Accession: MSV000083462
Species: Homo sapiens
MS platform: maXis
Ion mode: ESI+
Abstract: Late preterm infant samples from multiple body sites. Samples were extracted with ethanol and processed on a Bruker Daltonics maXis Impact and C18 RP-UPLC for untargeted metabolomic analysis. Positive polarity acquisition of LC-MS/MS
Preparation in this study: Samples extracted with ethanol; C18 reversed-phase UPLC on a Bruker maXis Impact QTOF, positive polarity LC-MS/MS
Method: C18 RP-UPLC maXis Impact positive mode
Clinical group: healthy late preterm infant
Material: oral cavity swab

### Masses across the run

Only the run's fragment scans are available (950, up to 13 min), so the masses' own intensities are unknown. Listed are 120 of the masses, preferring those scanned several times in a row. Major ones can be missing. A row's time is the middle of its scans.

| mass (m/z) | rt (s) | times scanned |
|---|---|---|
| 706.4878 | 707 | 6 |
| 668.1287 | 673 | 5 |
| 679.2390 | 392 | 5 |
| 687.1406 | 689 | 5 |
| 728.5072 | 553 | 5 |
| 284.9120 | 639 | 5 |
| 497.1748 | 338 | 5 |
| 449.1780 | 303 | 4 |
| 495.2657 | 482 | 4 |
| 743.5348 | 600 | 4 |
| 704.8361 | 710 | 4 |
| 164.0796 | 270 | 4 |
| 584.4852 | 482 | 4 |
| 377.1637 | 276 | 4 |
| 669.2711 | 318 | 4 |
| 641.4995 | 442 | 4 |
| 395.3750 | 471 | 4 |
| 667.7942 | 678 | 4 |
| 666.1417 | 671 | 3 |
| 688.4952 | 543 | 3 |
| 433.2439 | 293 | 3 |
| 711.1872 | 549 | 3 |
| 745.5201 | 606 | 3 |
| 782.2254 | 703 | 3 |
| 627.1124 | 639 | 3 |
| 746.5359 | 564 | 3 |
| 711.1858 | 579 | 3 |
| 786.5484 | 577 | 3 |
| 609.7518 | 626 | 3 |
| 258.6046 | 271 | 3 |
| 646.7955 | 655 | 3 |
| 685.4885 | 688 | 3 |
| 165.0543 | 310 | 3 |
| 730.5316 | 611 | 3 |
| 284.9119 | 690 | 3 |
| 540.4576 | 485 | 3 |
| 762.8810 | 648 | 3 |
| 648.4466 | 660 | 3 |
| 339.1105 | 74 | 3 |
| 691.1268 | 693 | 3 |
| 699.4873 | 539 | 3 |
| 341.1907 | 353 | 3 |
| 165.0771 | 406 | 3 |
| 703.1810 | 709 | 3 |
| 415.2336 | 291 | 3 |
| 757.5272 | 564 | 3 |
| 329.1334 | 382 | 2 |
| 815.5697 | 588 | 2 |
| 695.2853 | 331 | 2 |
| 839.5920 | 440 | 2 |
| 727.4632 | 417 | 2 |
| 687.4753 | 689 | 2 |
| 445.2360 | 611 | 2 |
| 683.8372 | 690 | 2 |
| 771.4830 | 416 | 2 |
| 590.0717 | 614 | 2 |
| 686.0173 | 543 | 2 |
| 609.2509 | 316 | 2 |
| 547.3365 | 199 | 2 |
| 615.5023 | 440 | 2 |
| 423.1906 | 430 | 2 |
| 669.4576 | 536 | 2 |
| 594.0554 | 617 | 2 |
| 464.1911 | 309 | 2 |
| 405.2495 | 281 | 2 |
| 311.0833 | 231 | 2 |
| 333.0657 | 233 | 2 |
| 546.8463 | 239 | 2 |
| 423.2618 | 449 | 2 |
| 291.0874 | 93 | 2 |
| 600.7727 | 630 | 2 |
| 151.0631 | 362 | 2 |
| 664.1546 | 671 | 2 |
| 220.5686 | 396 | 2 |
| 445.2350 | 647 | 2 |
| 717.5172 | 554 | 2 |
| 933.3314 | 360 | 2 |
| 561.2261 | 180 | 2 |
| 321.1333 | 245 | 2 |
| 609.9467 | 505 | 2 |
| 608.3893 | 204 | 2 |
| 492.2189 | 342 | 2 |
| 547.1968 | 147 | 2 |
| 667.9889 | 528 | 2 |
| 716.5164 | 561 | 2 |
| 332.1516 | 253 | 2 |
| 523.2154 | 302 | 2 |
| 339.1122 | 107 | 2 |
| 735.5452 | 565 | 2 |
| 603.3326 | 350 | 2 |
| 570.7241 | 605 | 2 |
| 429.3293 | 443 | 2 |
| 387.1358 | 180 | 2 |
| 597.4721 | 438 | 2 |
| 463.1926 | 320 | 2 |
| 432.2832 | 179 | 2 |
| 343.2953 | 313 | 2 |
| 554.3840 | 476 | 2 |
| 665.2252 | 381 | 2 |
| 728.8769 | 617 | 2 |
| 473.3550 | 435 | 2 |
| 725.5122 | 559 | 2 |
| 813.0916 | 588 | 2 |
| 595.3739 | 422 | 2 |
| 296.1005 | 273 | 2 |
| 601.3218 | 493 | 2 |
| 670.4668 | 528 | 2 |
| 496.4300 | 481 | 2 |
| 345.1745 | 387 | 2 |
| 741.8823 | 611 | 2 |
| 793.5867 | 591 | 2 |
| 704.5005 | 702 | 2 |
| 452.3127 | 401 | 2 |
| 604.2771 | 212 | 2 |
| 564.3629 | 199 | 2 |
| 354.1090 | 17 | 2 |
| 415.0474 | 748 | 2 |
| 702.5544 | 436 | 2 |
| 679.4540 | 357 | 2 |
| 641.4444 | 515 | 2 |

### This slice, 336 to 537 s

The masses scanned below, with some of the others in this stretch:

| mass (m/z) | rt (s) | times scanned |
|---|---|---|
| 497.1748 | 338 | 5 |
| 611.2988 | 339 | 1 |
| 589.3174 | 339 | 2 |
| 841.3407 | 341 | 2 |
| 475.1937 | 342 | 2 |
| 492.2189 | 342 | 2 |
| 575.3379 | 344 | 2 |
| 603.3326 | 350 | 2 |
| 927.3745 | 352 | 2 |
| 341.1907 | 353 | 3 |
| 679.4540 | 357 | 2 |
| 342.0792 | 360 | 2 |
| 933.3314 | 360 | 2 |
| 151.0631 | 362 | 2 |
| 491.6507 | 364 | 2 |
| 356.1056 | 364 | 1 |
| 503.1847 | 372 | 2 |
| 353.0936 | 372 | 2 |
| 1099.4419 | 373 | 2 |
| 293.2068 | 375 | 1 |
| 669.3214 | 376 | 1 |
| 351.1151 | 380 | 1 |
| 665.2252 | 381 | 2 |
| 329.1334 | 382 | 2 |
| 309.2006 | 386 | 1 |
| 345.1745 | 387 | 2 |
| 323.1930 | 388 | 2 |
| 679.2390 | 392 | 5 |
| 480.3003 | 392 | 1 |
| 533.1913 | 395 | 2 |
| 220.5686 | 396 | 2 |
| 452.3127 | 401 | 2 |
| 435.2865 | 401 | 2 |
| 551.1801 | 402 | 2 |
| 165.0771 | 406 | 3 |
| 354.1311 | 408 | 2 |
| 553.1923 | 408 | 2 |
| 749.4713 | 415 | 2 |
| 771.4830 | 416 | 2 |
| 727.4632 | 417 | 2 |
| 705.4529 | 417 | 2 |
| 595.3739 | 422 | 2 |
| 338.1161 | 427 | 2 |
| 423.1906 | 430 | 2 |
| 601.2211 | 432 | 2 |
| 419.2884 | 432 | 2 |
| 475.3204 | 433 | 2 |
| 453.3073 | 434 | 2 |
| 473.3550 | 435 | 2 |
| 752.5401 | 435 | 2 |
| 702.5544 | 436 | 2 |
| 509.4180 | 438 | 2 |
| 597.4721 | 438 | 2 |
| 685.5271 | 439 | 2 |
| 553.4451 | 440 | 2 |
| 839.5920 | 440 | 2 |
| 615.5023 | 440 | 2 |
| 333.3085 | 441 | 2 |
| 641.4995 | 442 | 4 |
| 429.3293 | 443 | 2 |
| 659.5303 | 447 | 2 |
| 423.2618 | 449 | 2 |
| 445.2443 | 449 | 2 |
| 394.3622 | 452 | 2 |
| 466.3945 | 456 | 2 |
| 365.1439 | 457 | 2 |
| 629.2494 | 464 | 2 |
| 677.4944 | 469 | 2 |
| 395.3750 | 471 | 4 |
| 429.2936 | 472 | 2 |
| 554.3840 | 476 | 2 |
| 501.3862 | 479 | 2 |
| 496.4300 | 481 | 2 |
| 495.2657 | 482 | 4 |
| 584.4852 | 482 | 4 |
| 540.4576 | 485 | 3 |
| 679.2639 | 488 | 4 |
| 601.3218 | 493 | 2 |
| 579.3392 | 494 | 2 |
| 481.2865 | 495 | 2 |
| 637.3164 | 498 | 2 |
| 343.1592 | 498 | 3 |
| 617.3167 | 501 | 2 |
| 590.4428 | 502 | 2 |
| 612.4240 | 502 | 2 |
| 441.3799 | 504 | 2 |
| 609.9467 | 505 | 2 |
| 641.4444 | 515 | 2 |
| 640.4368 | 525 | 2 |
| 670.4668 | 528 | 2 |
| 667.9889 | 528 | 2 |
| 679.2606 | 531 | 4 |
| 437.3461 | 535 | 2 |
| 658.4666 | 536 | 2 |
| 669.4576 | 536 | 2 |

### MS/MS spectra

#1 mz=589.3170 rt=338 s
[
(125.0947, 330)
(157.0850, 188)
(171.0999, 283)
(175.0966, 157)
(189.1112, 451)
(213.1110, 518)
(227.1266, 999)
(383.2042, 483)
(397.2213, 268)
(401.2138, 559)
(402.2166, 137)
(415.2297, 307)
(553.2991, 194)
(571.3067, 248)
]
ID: Losses from the precursor: H2O to 571.3067, 2 H2O to 553.2991. Formula candidates: C34H46NaO7+ 0.24.

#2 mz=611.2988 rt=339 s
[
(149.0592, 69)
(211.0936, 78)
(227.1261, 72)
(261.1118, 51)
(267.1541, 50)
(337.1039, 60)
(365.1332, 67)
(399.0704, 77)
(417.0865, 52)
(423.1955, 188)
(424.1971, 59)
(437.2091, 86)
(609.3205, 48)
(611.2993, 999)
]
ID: Best ion formula, uncertain: C29H48NaO12+. This scan alone may not settle the call.

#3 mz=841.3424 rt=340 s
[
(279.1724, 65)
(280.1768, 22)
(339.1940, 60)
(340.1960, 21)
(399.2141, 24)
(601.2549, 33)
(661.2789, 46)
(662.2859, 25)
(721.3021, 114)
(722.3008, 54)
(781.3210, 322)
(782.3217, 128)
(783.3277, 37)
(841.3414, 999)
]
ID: Losses from the precursor: C2H4O2 to 781.3210, C6H12O6 to 661.2789.

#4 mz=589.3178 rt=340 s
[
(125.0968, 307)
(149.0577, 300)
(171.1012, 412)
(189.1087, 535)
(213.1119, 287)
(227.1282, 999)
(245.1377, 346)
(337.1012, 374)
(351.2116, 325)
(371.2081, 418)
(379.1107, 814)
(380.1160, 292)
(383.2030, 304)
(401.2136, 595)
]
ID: Best ion formula, uncertain: C29H49O12+. This scan alone may not settle the call.

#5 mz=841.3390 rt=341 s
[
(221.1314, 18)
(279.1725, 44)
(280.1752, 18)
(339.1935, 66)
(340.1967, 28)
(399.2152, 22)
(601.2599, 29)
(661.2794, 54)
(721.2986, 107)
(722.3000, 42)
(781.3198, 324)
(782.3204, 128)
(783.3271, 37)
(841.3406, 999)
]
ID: Losses from the precursor: C2H4O2 to 781.3198, C6H12O6 to 661.2794.

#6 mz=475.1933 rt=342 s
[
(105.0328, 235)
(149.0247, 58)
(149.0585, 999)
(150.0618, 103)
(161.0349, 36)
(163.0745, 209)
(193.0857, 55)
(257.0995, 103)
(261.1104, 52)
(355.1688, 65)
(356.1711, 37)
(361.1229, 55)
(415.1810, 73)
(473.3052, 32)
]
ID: Likely formula C25H30O9 ([M+H]+, ion C25H31O9+). This ion alone may not settle the call.
Peaks: 105.0328: C7H5O+ | 149.0247: C8H5O3+ | 149.0585: C9H9O2+ | 163.0745: C10H11O2+ | 193.0857: C11H13O3+ | 257.0995: C19H13O+ | 261.1104: C15H17O4+ | 415.1810: C23H27O7+

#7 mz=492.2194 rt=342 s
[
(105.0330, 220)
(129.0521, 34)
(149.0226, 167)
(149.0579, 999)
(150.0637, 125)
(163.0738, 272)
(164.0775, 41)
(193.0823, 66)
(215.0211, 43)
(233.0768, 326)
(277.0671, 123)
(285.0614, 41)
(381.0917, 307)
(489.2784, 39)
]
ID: Comes out with scan 6, and together they fit one molecule, C25H30O9, as [M+H]+ there and [M+NH4]+ here. That would make the ion C25H34NO9+.

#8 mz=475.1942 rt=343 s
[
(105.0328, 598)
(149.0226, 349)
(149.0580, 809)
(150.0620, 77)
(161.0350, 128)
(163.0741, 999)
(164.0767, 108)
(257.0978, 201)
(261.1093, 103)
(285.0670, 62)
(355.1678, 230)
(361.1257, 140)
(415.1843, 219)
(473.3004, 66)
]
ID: Best ion formula, uncertain: C25H31O9+. This ion alone may not settle the call.

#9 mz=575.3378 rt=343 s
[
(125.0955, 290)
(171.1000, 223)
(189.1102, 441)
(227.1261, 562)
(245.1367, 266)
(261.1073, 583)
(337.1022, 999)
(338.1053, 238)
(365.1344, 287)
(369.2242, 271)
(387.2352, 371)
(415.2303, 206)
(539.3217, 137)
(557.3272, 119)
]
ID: Best ion formula, uncertain: C29H51O11+.

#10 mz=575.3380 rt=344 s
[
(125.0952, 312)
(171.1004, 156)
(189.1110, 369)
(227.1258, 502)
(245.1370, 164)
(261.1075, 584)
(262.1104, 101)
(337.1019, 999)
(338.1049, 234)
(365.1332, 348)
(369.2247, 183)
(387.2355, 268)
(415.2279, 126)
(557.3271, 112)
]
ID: Best ion formula, uncertain: C29H51O11+. Some main peaks are unassigned, so the spectrum may be mixed.

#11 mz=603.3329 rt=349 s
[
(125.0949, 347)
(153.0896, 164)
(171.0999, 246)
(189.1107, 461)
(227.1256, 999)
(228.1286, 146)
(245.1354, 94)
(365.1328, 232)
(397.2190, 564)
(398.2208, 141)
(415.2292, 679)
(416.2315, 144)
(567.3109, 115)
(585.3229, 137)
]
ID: Best ion formula, uncertain: C30H51O12+. This ion alone may not settle the call.

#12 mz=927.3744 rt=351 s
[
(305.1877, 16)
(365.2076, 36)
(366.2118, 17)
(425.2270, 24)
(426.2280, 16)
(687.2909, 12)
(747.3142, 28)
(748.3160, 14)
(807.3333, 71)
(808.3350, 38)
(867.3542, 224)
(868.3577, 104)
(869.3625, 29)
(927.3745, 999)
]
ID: Losses from the precursor: C2H4O2 to 867.3542, C6H12O6 to 747.3142.

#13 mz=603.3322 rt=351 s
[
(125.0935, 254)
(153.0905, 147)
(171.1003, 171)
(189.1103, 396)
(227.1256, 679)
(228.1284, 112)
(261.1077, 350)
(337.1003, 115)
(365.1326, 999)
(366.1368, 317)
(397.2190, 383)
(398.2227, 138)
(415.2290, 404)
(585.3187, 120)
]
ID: Best ion formula, uncertain: C30H49O12+. What was isolated is the M+2 isotope of that ion.

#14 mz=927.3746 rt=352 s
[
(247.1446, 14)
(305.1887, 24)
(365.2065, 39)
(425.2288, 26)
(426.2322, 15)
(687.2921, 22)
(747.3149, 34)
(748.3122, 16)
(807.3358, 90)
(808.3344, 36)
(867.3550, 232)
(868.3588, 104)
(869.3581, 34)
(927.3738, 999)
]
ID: Losses from the precursor: C2H4O2 to 867.3550, C6H12O6 to 747.3149.

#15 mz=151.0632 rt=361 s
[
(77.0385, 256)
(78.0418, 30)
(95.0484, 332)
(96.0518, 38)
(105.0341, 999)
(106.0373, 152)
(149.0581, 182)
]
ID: Likely formula C6H6N4O ([M+H]+, ion C6H7N4O+). This scan alone may not settle the call.

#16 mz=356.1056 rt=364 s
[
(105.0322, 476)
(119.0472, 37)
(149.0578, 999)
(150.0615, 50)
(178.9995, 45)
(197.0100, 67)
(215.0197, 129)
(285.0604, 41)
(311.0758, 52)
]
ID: Formula candidates: C12H19N3NaO8+ 0.10.

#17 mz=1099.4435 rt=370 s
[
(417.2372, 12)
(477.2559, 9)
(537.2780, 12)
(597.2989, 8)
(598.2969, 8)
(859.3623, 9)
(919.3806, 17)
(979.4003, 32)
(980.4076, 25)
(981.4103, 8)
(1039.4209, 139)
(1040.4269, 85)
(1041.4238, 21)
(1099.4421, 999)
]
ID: Losses from the precursor: C2H4O2 to 1039.4209, C6H12O6 to 919.3806.

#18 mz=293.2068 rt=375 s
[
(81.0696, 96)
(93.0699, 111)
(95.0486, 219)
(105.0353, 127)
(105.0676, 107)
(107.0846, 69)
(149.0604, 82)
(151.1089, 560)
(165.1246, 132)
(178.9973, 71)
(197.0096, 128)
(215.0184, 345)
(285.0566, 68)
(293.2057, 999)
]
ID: No annotation.

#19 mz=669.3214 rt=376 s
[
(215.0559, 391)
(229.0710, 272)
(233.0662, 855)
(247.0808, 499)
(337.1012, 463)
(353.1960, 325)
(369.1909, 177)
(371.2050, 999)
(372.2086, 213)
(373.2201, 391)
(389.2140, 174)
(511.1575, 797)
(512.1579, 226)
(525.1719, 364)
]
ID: Formula candidates: C37H50O9P+ 0.30.

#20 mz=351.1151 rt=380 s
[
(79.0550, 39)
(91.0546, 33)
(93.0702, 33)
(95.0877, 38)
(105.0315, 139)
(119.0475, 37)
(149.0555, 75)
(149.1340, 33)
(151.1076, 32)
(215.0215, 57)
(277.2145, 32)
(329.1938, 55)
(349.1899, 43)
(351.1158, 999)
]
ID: Fragments with one fitting formula: 149.1340 C11H17+, 95.0877 C7H11+, 79.0550 C6H7+.

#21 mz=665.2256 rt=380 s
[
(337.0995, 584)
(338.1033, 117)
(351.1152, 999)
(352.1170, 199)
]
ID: Formula candidates: C35H37O13+ 0.16.

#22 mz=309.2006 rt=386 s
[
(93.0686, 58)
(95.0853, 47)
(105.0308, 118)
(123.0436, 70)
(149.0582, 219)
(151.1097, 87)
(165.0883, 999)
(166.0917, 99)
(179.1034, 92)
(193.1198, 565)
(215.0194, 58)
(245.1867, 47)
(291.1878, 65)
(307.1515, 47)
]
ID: Formula candidates: C13H29N2O6+ 0.42.

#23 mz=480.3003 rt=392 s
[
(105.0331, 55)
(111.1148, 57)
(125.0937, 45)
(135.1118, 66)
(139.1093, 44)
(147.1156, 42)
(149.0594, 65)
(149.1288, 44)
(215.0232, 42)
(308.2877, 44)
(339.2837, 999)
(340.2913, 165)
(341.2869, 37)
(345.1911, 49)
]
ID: Losses from the precursor: C2H8NO4P to 339.2837. Fragments with one fitting formula: 135.1118 C5H15N2O2+.

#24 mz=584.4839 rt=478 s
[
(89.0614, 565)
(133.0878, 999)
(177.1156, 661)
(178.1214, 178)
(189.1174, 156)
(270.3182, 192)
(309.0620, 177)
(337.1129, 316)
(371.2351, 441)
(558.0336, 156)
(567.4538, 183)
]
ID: Losses from the precursor: NH3 to 567.4538. Fragments with one fitting formula: 89.0614 C4H9O2+.

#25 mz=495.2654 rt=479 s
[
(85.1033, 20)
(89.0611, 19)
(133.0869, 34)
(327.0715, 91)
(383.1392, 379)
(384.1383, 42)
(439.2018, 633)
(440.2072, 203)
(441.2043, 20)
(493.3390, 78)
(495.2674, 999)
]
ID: [M+H]+ of C30H39O4P; best candidate, uncertain: tris(4-tert-butylphenyl) phosphate, CC(C)(C)c1ccc(OP(=O)(Oc2ccc(C(C)(C)C)cc2)Oc2ccc(C(C)(C)C)cc2)cc1. This scan alone may not settle the call.
Peaks: 383.1392: C22H24O4P+ | 439.2018: C26H32O4P+ | 495.2674: C30H40O4P+ (precursor)
Structure candidates for C30H39O4P [M+H]+, most likely first: tris(4-tert-butylphenyl) phosphate, CC(C)(C)c1ccc(OP(=O)(Oc2ccc(C(C)(C)C)cc2)Oc2ccc(C(C)(C)C)cc2)cc1: 0.57 | Tris(tert-butylphenyl) phosphate, CC(C)(C)c1ccccc1OP(=O)(Oc1ccccc1C(C)(C)C)Oc1ccccc1C(C)(C)C: 0.03 | tris(3-tert-butylphenyl) phosphate, CC(C)(C)c1cccc(OP(=O)(Oc2cccc(C(C)(C)C)c2)Oc2cccc(C(C)(C)C)c2)c1: 0.03 | something else: 0.37

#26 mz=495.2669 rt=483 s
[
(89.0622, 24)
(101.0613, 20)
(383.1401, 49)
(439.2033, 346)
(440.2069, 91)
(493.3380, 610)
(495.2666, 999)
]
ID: Ion formula C30H40O4P+; adduct and structure open. This scan alone may not settle the call.

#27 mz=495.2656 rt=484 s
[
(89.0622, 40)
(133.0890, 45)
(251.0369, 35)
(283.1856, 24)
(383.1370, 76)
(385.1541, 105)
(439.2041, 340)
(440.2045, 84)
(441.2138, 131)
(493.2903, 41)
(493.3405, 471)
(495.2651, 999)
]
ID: Best ion formula, uncertain: C30H40O4P+. This scan alone may not settle the call.

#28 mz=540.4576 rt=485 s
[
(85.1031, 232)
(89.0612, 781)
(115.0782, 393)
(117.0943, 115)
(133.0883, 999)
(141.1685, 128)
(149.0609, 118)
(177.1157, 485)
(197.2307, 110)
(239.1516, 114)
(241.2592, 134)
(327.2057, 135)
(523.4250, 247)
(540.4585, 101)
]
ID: Best ion formula, uncertain: C29H58N5O4+. This spectrum alone may not be enough to confirm it.
Peaks: 85.1031: C6H13+ | 149.0609: C9H9O2+ | 239.1516: C11H19N4O2+ | 327.2057: C15H27N4O4+ | 523.4250: C29H55N4O4+

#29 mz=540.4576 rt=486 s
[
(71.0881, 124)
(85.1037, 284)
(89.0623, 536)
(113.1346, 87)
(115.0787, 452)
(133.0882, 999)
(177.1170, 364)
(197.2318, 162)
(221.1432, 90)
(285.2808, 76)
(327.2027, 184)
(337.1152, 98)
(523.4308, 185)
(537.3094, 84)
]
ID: Best ion formula, uncertain: C29H58N5O4+. This spectrum alone may not be enough to confirm it.

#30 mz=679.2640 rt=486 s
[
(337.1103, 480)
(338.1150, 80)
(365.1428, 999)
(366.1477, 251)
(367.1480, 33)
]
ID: Formula candidates: C33H43O15+ 0.44.

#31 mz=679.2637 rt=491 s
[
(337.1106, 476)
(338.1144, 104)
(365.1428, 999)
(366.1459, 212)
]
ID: Formula candidates: C33H43O15+ 0.43.

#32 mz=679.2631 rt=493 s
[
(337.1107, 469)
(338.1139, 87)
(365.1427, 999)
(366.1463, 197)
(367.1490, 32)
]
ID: Formula candidates: C33H43O15+ 0.42.

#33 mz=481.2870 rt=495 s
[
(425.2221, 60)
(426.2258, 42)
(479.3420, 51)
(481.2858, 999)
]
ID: Best ion formula, uncertain: C32H37N2O2+. This scan alone may not settle the call.

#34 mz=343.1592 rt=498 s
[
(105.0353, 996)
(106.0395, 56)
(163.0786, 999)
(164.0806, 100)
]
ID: Ion formula C20H23O5+; adduct and structure open. This scan alone may not settle the call. Some main peaks are unassigned, so the spectrum may be mixed.

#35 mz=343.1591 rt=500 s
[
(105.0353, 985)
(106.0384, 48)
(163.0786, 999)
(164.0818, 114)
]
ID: Ion formula C20H23O5+; adduct and structure open. This scan alone may not settle the call.

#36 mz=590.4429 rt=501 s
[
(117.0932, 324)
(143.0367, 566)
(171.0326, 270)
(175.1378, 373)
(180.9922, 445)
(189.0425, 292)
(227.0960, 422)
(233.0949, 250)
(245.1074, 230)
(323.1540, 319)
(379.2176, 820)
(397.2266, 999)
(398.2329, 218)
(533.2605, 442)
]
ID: Fragments with one fitting formula: 117.0932 C6H13O2+.

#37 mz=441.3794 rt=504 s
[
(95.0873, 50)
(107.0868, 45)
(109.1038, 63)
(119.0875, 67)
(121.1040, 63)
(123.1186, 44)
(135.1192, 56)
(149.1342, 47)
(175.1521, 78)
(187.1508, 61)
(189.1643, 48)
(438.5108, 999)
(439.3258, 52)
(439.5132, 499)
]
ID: Ion formula C30H49O2+; adduct and structure open. This scan alone may not settle the call. Some main peaks are unassigned, so the spectrum may be mixed.

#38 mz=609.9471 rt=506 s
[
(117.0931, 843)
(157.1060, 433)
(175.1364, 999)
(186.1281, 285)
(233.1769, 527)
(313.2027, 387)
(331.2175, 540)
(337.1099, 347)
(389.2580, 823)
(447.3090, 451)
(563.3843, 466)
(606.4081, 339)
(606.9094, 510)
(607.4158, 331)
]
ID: Fragments with one fitting formula: 117.0931 C6H13O2+.

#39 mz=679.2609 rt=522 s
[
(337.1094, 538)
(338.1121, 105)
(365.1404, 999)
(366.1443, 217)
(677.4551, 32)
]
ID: Formula candidates: C33H43O15+ 0.37; C31H44NaO15+ 0.10.

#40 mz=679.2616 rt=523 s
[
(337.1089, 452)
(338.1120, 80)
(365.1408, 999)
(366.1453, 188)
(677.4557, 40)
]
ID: Formula candidates: C33H43O15+ 0.41; C31H44NaO15+ 0.09.

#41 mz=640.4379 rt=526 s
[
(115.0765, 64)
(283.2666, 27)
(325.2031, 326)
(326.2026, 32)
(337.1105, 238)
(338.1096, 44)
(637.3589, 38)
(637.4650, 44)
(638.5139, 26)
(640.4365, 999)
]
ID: Formula candidates: C35H63NO7P+ 0.27.

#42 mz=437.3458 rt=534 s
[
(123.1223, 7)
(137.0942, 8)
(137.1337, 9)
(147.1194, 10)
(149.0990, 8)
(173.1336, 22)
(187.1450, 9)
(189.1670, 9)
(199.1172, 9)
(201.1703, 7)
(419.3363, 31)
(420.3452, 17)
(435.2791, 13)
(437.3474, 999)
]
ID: Ion formula C30H45O2+; adduct and structure open. This scan alone may not settle the call.

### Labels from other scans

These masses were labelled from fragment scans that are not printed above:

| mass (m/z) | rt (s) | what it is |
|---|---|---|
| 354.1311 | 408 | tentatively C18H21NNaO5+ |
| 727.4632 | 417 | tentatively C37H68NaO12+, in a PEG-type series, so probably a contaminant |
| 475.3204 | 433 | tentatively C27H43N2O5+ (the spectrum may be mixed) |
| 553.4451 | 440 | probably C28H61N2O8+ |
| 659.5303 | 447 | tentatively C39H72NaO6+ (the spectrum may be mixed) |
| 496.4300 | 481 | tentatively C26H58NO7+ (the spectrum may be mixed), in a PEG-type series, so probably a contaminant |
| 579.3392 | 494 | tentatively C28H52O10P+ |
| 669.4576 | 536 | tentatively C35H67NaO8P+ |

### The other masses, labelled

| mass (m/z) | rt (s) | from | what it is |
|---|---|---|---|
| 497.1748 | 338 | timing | probably [M+Na]+ of the molecule that gives 475.1937 (C25H30O9) |
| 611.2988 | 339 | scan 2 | tentatively C29H48NaO12+ |
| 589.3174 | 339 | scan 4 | tentatively C29H49O12+ |
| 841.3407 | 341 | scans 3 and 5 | no label |
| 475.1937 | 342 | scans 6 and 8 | probably C25H30O9 [M+H]+ |
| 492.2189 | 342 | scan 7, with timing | probably [M+NH4]+ of the molecule that gives 475.1937 (C25H30O9) |
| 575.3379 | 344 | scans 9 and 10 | tentatively C29H51O11+ |
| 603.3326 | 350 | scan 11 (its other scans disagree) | tentatively C30H51O12+ |
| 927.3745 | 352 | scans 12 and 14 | no label |
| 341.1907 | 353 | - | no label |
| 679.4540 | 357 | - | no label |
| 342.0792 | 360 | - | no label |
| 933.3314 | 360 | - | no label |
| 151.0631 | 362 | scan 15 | probably C6H6N4O [M+H]+ |
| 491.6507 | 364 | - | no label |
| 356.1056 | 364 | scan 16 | no label |
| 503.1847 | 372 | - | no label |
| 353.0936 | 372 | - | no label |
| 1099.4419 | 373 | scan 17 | no label |
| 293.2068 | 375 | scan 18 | no label |
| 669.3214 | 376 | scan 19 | no label |
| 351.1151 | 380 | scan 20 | no label |
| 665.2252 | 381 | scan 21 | no label |
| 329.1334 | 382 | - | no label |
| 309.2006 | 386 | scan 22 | no label |
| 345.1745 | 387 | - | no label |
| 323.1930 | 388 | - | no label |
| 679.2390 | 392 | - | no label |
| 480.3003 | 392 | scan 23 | no label |
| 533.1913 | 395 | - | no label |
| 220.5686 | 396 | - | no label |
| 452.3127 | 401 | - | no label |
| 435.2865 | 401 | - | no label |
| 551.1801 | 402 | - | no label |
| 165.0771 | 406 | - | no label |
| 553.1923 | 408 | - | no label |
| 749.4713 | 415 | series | likely an ethoxylated polymer, in a series with steps of C2H4O |
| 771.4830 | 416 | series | likely an ethoxylated polymer, in a series with steps of C2H4O |
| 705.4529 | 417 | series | likely an ethoxylated polymer, in a series with steps of C2H4O |
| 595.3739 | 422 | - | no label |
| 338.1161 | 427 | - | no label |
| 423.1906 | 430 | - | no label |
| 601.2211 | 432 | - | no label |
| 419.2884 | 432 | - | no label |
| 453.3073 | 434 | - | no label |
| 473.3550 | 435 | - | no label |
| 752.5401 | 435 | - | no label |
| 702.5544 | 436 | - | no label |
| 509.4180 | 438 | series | likely an ethoxylated polymer, in a series with steps of C2H4O |
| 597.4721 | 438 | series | likely an ethoxylated polymer, in a series with steps of C2H4O |
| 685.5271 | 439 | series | likely an ethoxylated polymer, in a series with steps of C2H4O |
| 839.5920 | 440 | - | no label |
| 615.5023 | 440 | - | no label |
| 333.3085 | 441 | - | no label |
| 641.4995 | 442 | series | likely an ethoxylated polymer, in a series with steps of C2H4O |
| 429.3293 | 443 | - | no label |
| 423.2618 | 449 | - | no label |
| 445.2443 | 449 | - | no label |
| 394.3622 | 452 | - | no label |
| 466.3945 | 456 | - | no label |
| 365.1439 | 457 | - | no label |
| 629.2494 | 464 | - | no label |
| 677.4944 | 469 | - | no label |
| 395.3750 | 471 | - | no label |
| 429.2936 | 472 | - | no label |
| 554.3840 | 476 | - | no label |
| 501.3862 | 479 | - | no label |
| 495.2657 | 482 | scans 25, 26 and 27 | tentatively tris(4-tert-butylphenyl) phosphate, C30H39O4P [M+H]+, usually a lab contaminant |
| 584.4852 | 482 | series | likely an ethoxylated polymer, in a series with steps of C2H4O |
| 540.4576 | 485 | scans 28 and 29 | tentatively C29H58N5O4+ |
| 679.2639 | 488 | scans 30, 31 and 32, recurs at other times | no label (perhaps background, or a peak's tail) |
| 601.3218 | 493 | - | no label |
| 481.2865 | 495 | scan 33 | tentatively C32H37N2O2+ |
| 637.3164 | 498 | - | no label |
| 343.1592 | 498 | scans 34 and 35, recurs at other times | probably C20H23O5+ (the spectrum may be mixed) (perhaps background, or a peak's tail) |
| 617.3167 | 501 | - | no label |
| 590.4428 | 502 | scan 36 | no label |
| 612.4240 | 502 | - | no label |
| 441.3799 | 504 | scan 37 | probably C30H49O2+ (the spectrum may be mixed) |
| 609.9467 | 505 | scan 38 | no label |
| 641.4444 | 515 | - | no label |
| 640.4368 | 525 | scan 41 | no label |
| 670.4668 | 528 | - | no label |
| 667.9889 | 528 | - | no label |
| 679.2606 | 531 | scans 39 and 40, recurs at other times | no label (perhaps background, or a peak's tail) |
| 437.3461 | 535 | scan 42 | probably C30H45O2+ |
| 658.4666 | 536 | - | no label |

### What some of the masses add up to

- At 342 s, 3 masses probably come from one molecule, C25H30O9: 475.1937 [M+H]+, 497.1748 [M+Na]+ and 492.2189 [M+NH4]+.